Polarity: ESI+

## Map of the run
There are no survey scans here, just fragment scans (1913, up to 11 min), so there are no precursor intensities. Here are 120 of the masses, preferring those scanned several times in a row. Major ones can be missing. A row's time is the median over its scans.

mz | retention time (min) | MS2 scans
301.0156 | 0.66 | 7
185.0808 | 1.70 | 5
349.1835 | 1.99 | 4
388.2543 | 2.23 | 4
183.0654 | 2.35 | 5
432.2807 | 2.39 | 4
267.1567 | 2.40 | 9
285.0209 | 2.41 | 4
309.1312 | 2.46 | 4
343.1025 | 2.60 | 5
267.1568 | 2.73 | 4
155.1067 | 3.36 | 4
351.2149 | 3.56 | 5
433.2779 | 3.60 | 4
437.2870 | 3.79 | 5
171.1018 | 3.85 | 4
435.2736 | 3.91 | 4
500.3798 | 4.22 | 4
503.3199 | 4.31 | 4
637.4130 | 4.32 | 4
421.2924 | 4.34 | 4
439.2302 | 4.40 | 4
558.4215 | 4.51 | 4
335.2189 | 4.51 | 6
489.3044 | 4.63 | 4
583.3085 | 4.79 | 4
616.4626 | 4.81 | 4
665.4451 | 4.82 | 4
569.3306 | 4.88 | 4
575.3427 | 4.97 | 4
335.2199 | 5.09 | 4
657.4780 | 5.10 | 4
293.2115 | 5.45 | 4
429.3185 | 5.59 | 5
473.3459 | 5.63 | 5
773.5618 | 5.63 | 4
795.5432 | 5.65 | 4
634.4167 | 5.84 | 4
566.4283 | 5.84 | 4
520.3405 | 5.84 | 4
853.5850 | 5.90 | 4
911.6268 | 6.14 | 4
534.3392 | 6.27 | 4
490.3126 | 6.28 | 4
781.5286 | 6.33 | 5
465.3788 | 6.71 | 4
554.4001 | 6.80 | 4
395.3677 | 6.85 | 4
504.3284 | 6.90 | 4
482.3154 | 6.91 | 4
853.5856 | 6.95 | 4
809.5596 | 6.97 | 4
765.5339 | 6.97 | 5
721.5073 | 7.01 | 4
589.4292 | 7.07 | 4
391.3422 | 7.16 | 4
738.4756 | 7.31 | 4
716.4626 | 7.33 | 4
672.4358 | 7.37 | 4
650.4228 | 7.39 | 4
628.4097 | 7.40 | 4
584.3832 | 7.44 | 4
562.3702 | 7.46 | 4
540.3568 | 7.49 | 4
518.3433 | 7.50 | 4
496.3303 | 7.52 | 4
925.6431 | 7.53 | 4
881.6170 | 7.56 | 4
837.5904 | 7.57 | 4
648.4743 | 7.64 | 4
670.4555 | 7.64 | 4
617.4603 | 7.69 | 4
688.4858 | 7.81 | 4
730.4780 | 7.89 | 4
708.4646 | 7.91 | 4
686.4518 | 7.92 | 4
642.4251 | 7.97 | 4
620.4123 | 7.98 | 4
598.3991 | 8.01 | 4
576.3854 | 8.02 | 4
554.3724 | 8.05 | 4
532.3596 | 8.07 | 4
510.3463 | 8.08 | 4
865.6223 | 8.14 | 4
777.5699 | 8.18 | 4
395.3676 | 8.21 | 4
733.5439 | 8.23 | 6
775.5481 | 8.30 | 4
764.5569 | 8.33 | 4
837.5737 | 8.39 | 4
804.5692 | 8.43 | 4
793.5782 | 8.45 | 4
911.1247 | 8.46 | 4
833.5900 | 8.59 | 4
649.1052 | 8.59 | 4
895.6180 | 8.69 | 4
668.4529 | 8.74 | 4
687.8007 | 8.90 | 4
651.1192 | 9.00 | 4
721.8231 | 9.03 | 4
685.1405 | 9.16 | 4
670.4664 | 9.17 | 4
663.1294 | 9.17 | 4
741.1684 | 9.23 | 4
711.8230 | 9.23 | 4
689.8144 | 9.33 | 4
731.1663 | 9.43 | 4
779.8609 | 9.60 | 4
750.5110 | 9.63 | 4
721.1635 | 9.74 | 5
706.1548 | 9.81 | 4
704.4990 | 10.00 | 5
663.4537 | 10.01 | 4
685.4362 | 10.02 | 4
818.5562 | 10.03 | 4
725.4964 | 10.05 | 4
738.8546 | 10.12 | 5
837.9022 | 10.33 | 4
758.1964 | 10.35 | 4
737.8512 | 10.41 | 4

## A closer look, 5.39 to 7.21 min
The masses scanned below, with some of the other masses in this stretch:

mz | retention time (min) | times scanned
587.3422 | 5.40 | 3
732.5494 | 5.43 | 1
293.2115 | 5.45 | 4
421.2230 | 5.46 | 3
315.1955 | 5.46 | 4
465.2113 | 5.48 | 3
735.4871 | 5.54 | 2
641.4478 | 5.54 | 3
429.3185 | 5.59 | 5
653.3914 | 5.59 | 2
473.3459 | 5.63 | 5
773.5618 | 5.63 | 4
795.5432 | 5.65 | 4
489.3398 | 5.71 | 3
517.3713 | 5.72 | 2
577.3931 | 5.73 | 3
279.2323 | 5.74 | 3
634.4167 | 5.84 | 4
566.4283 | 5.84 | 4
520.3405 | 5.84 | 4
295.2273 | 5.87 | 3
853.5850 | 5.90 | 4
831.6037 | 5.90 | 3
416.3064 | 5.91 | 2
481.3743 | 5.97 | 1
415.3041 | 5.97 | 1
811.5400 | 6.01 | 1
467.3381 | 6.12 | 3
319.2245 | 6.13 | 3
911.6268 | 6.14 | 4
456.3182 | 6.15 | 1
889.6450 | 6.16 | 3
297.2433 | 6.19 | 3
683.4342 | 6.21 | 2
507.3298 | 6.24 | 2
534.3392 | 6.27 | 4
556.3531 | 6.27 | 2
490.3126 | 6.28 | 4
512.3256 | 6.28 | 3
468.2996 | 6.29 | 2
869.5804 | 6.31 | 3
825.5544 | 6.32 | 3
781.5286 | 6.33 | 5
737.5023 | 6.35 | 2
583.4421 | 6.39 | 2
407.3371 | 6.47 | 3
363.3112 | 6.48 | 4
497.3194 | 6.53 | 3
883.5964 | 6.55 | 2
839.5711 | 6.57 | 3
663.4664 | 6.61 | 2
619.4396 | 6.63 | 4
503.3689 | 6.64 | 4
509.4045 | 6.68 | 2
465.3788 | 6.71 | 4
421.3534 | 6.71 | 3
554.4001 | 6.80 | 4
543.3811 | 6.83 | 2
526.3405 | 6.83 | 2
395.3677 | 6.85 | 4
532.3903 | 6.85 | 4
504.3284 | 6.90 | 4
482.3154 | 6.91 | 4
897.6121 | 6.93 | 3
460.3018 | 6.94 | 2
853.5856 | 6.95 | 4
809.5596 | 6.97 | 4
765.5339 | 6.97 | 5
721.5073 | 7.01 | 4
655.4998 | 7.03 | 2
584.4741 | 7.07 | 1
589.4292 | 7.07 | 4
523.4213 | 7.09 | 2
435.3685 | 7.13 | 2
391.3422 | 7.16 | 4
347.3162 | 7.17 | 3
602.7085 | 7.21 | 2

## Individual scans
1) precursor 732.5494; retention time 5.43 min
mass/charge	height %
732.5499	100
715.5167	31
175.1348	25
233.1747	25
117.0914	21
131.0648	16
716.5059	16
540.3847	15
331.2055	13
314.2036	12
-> Tentative composition C36H78NO13+. A better scan would help confirm this.

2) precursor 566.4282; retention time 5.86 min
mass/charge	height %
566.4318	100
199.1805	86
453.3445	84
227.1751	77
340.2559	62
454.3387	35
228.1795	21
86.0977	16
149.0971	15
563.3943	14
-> Not annotated.

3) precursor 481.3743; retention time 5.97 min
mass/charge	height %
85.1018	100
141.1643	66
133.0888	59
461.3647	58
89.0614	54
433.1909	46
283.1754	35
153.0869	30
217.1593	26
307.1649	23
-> Tentative composition C25H53O8+. The call may need more than this one scan. Much of the strong signal is not assigned to this ion.

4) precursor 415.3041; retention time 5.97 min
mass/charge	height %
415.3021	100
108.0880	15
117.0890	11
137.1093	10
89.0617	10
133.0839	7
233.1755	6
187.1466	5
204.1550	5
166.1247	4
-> Unknown.

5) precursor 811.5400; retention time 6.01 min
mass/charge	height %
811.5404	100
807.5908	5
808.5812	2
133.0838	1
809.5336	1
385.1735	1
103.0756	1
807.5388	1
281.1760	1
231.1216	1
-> Small ions: 103.0756 C5H11O2+.

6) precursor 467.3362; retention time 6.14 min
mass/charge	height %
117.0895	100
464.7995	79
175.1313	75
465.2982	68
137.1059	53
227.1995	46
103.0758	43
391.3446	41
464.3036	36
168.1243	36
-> Tentative composition C27H47O6+. A better scan would help confirm this.

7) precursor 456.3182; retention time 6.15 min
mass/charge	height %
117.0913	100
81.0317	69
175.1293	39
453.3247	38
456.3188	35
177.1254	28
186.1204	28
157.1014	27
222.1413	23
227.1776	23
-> Tentative composition C21H46NO9+. A better scan would help confirm this. Much of the strong signal is not assigned to this ion.

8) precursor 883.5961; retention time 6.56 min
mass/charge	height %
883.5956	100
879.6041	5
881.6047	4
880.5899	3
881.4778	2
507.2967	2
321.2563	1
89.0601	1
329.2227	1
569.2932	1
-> Small ions: 89.0601 C4H9O2+.

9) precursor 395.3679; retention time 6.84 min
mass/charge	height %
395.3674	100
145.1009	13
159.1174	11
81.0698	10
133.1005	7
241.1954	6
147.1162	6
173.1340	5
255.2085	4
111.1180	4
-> Tentative composition C29H47+. Confidence 0.88. Likely class: Steroids and steroid derivatives.
Fragment ions: 395.3674 precursor; 241.1954 C18H25+; 159.1174 C12H15+; 147.1162 C11H15+; 145.1009 C11H13+; 133.1005 C10H13+; 81.0698 C6H9+
Candidates, with the chance of each: Ikshusterol, CCC(CCC(C)C1CCC2C3C(O)C=C4CC(O)CCC4(C)C3CCC12C)C(C)C as [M+H-2H2O]+ (19%); Stigmast-4-ene-3,6-diol, CCC(CCC(C)C1CCC2C3CC(O)C4=CC(O)CCC4(C)C3CCC12C)C(C)C as [M+H-2H2O]+ (4%); CCC(CCC(C)C1CCC2C3C=CC4=CC=CCC4(C)C3CCC12C)C(C)C as [M+H]+ (4%); none of these (73%)

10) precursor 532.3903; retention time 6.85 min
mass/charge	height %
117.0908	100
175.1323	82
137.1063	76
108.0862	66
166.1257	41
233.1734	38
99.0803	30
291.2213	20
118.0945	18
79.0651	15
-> Small ions: 137.1063 C8H13N2+, 117.0908 C6H13O2+, 99.0803 C6H11O+.

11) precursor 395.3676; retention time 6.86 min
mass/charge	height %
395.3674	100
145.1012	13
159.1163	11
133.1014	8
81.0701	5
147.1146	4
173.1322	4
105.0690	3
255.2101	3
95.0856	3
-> Tentative composition C29H47+. Confidence 0.88. Likely class: Steroids and steroid derivatives.
Fragment ions: 395.3674 precursor; 255.2101 C19H27+; 173.1322 C13H17+; 159.1163 C12H15+; 145.1012 C11H13+; 133.1014 C10H13+; 105.0690 C8H9+; 95.0856 C7H11+; 81.0701 C6H9+
Candidates, with the chance of each: Ikshusterol, CCC(CCC(C)C1CCC2C3C(O)C=C4CC(O)CCC4(C)C3CCC12C)C(C)C as [M+H-2H2O]+ (19%); Stigmast-4-ene-3,6-diol, CCC(CCC(C)C1CCC2C3CC(O)C4=CC(O)CCC4(C)C3CCC12C)C(C)C as [M+H-2H2O]+ (4%); CCC(CCC(C)C1CCC2C3C=CC4=CC=CCC4(C)C3CCC12C)C(C)C as [M+H]+ (4%); none of these (73%)

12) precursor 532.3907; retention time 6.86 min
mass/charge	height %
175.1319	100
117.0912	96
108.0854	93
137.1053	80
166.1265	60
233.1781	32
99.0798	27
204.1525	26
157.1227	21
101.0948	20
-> Small ions: 157.1227 C9H17O2+, 117.0912 C6H13O2+.

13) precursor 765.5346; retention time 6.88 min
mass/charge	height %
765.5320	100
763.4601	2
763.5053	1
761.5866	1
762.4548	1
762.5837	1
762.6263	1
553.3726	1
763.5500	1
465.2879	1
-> Tentative composition C38H78NaO13+. This ion alone may not settle the call.

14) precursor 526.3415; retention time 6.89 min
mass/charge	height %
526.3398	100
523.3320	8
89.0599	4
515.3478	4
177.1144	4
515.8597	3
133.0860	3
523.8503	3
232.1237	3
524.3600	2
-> Small ions: 133.0860 C6H13O3+, 89.0599 C4H9O2+.

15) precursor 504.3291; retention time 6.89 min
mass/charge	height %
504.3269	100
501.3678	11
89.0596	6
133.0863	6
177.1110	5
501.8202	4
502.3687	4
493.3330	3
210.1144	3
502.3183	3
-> Small ions: 133.0863 C6H13O3+, 89.0596 C4H9O2+.

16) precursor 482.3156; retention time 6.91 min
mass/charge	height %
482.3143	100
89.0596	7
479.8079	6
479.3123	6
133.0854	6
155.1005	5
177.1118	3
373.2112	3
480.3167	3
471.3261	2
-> Small ions: 89.0596 C4H9O2+.

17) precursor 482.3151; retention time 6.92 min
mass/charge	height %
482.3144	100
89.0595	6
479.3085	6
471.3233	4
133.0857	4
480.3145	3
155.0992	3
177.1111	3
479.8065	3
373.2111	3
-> Small ions: 133.0857 C6H13O3+, 89.0595 C4H9O2+.

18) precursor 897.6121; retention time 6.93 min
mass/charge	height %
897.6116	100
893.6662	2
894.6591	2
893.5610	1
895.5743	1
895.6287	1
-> Tentative composition C44H90NaO16+. This ion alone may not settle the call.

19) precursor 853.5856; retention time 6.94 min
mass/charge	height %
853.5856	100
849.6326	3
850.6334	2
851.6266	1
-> Tentative composition C42H86NaO15+. This ion alone may not settle the call.

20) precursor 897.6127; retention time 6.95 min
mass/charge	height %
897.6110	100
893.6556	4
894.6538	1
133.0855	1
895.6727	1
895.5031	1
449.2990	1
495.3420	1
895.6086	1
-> Tentative composition C44H90NaO16+. This ion alone may not settle the call.

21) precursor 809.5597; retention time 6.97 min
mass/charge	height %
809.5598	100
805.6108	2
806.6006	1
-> Tentative composition C40H82NaO14+. This ion alone may not settle the call.

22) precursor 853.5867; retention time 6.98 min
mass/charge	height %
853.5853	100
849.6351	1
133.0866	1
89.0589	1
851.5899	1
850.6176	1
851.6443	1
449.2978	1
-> Tentative composition C42H86NaO15+. This ion alone may not settle the call.

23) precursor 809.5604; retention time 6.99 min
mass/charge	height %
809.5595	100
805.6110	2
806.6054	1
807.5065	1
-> Tentative composition C40H82NaO14+. This ion alone may not settle the call.

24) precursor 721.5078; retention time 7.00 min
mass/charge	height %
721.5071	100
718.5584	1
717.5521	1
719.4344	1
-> Composition C36H74NaO12+; not identified further. This ion alone may not settle the call.

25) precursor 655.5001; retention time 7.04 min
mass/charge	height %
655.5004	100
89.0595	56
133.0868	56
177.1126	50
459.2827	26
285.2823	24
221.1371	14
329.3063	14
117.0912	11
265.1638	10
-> Tentative composition C34H71O11+. A better scan would help confirm this.

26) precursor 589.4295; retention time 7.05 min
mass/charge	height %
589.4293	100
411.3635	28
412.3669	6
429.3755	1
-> Tentative composition C30H62NaO9+. This ion alone may not settle the call.

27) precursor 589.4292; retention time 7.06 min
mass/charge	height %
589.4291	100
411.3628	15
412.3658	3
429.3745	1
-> Tentative composition C30H62NaO9+. This ion alone may not settle the call.

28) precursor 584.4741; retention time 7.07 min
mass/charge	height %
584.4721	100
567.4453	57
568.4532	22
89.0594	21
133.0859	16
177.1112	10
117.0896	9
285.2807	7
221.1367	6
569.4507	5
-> Tentatively CCCCCCCCCCCCCCOCCOCCOCCOCCOCCOCCOCCOCCO or a related isomer (C30H62O9, [M+NH4]+). A better scan would help confirm this. Confidence 0.62.
Fragment ions: 584.4721 precursor; 567.4453 C30H63O9+ (NH3 lost); 177.1112 C8H17O4+; 133.0859 C6H13O3+; 89.0594 C4H9O2+

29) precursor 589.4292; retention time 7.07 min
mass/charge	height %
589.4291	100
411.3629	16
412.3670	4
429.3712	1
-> Elutes with scan 28, and the two masses fit one molecule, C30H62O9, as [M+NH4]+ there and [M+Na]+ here. That would make the ion C30H62NaO9+.

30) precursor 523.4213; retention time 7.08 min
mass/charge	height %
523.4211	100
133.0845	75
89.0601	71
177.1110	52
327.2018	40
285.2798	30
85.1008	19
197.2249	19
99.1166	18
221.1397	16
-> C28H59O8+; most likely C28H58O8 as [M+H]+. No structure assigned. A better scan would help confirm this. Confidence 0.78.
Fragment ions: 523.4211 precursor; 327.2018 C14H31O8+; 99.1166 C7H15+; 85.1008 C6H13+
Candidates for C28H58O8 [M+H]+, with the chance of each: CCCCCCCCCCCCCCOCCOCCOCCOCCOCCOCCOCCO (35%); CCCCCCCCOCCOCCOCCOCCOCCOCCOCCOCCCCCC (3%); none of these (62%)

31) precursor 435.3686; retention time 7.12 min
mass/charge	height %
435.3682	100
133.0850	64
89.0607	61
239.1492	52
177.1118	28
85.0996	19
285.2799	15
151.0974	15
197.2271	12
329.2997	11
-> C24H51O6+; most likely C24H50O6 as [M+H]+. No structure assigned. A better scan would help confirm this. Confidence 0.81.
Fragment ions: 435.3682 precursor; 239.1492 C10H23O6+
Candidates for C24H50O6 [M+H]+, with the chance of each: CCCCCCCCCCCCCCOCCOCCOCCOCCOCCO (31%); CCCCCCCCOCCOCCOCCOCCOCCOCCCCCC (14%); none of these (55%)

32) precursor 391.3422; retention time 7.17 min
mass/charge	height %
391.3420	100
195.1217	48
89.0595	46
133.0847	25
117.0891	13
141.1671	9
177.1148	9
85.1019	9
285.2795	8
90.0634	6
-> C22H47O5+; most likely C22H46O5 as [M+H]+. No structure assigned. Confidence 0.87. Likely class: Organooxygen compounds. A better scan would help confirm this.
Fragment ions: 391.3420 precursor; 285.2795 C18H37O2+; 195.1217 C8H19O5+; 85.1019 C6H13+
Candidates for C22H46O5 [M+H]+, with the chance of each: 2-[2-[2-(2-tetradecoxyethoxy)ethoxy]ethoxy]ethanol, CCCCCCCCCCCCCCOCCOCCOCCOCCO (17%); CCCCCCCCCCOCC(C)OCC(C)OCC(C)OCC(C)O (3%); none of these (80%)

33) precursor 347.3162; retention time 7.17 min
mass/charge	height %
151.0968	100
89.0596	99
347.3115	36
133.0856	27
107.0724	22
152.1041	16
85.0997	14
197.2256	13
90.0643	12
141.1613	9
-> C20H43O4+; most likely C20H42O4 as [M+H]+. No structure assigned. A better scan would help confirm this. Confidence 0.88.
Fragment ions: 347.3115 precursor; 197.2256 C14H29+; 151.0968 C6H15O4+
Candidates for C20H42O4 [M+H]+, with the chance of each: 2-[2-(2-tetradecoxyethoxy)ethoxy]ethanol, CCCCCCCCCCCCCCOCCOCCOCCO (35%); 2-[2-(2-tetradecan-5-yloxyethoxy)ethoxy]ethanol, CCCCCCCCCC(CCCC)OCCOCCOCCO (3%); none of these (62%)

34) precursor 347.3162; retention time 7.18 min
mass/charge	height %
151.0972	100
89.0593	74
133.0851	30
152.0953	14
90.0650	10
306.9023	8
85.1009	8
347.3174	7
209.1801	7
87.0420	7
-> C20H43O4+; most likely C20H42O4 as [M+H]+. No structure assigned. A better scan would help confirm this. Confidence 0.85.
Fragment ions: 347.3174 precursor; 151.0972 C6H15O4+; 85.1009 C6H13+
Candidates for C20H42O4 [M+H]+, with the chance of each: 2-[2-(2-tetradecoxyethoxy)ethoxy]ethanol, CCCCCCCCCCCCCCOCCOCCOCCO (34%); 2-[2-(2-tetradecan-5-yloxyethoxy)ethoxy]ethanol, CCCCCCCCCC(CCCC)OCCOCCOCCO (3%); none of these (63%)

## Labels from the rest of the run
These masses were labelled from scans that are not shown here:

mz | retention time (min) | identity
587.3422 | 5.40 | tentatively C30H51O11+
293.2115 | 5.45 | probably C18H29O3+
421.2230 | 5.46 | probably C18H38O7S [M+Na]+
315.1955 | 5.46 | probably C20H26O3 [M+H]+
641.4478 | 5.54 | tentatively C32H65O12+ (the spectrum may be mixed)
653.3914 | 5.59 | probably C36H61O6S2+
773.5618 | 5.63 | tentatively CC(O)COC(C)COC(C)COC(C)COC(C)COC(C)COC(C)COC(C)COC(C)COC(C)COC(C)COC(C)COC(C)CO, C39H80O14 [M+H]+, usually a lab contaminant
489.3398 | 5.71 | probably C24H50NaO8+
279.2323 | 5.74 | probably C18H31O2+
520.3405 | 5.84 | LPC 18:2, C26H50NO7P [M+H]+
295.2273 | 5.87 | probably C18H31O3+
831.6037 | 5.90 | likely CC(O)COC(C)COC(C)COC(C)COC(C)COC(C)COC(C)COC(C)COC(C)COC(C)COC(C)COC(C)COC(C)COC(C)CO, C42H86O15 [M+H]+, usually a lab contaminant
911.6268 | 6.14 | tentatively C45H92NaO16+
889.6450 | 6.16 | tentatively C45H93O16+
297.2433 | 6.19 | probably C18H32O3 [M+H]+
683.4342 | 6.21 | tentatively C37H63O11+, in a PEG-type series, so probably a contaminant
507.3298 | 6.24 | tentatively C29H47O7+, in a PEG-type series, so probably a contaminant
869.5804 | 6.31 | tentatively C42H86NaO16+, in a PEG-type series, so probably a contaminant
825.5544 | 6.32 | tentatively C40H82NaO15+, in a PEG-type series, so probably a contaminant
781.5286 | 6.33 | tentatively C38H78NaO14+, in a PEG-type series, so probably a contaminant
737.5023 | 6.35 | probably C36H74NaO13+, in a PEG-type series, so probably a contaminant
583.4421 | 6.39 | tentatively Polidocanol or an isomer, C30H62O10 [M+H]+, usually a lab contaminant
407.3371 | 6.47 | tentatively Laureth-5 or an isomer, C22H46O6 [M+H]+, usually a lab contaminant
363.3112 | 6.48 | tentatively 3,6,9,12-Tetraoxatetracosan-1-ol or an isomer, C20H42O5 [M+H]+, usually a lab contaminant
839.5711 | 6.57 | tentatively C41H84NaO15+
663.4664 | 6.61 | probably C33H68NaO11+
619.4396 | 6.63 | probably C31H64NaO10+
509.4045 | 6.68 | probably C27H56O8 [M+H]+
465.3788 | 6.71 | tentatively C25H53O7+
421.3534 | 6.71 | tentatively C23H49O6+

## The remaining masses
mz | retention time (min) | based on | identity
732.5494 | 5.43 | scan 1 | tentatively C36H78NO13+
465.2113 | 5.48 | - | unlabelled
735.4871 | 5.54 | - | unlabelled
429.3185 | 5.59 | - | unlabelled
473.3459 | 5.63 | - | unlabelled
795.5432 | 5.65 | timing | probably [M+Na]+ of the molecule that gives 773.5618 (C39H80O14), usually a lab contaminant
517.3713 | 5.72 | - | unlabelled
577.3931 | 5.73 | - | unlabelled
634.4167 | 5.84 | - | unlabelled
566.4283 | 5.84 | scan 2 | unlabelled
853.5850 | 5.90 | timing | probably [M+Na]+ of the molecule that gives 831.6037 (C42H86O15), usually a lab contaminant
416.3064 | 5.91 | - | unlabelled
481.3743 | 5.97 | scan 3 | tentatively C25H53O8+ (the spectrum may be mixed)
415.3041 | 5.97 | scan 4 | unlabelled
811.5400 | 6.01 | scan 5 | unlabelled
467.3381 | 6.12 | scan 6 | tentatively C27H47O6+
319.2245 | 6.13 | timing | probably [M+Na]+ of the molecule that gives 297.2433 (C18H32O3)
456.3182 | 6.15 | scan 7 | tentatively C21H46NO9+ (the spectrum may be mixed)
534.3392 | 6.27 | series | likely an ethoxylated polymer, one of a series with steps of C2H4O
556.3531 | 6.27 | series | likely an ethoxylated polymer, one of a series with steps of C2H4O
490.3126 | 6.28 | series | likely an ethoxylated polymer, one of a series with steps of C2H4O
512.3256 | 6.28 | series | likely an ethoxylated polymer, one of a series with steps of C2H4O
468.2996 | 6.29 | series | likely an ethoxylated polymer, one of a series with steps of C2H4O
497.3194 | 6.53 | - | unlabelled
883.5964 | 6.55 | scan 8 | unlabelled
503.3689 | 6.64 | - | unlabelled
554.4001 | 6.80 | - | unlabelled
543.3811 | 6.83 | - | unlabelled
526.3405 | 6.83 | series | likely an ethoxylated polymer, one of a series with steps of C2H4O
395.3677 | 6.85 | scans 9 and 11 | tentatively C29H47+
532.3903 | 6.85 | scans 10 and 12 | unlabelled
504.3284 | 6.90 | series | likely an ethoxylated polymer, one of a series with steps of C2H4O
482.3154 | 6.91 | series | likely an ethoxylated polymer, one of a series with steps of C2H4O
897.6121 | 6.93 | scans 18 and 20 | tentatively C44H90NaO16+
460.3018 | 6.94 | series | likely an ethoxylated polymer, one of a series with steps of C2H4O
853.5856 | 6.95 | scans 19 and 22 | tentatively C42H86NaO15+
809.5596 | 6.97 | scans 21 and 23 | tentatively C40H82NaO14+
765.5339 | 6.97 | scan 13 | tentatively C38H78NaO13+
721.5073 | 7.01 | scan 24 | probably C36H74NaO12+
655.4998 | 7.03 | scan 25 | tentatively C34H71O11+, in a PEG-type series, so probably a contaminant
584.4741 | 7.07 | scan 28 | tentatively CCCCCCCCCCCCCCOCCOCCOCCOCCOCCOCCOCCOCCO or an isomer, C30H62O9 [M+NH4]+, usually a lab contaminant
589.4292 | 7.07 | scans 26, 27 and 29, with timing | probably [M+Na]+ of the molecule that gives 584.4741 (tentatively CCCCCCCCCCCCCCOCCOCCOCCOCCOCCOCCOCCOCCO or an isomer), usually a lab contaminant
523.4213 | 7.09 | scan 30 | probably C28H58O8 [M+H]+, in a PEG-type series, so probably a contaminant
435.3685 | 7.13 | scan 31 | probably C24H50O6 [M+H]+, in a PEG-type series, so probably a contaminant
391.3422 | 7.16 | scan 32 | probably C22H46O5 [M+H]+, in a PEG-type series, so probably a contaminant
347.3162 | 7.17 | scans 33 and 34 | probably C20H42O4 [M+H]+, in a PEG-type series, so probably a contaminant
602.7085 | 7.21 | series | likely an ethoxylated polymer, one of a series with steps of C2H4O

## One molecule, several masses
- At 5.63 min, 2 masses probably come from one molecule, tentatively CC(O)COC(C)COC(C)COC(C)COC(C)COC(C)COC(C)COC(C)COC(C)COC(C)COC(C)COC(C)COC(C)CO (C39H80O14), usually a lab contaminant: 773.5618 [M+H]+ and 795.5432 [M+Na]+.
- At 5.90 min, 2 masses probably come from one molecule, likely CC(O)COC(C)COC(C)COC(C)COC(C)COC(C)COC(C)COC(C)COC(C)COC(C)COC(C)COC(C)COC(C)COC(C)CO (C42H86O15), usually a lab contaminant: 831.6037 [M+H]+ and 853.5850 [M+Na]+.
- At 6.19 min, 2 masses probably come from one molecule, C18H32O3: 297.2433 [M+H]+ and 319.2245 [M+Na]+.
- At 7.07 min, 2 masses probably come from one molecule, tentatively CCCCCCCCCCCCCCOCCOCCOCCOCCOCCOCCOCCOCCO or an isomer (C30H62O9), usually a lab contaminant: 584.4741 [M+NH4]+ and 589.4292 [M+Na]+.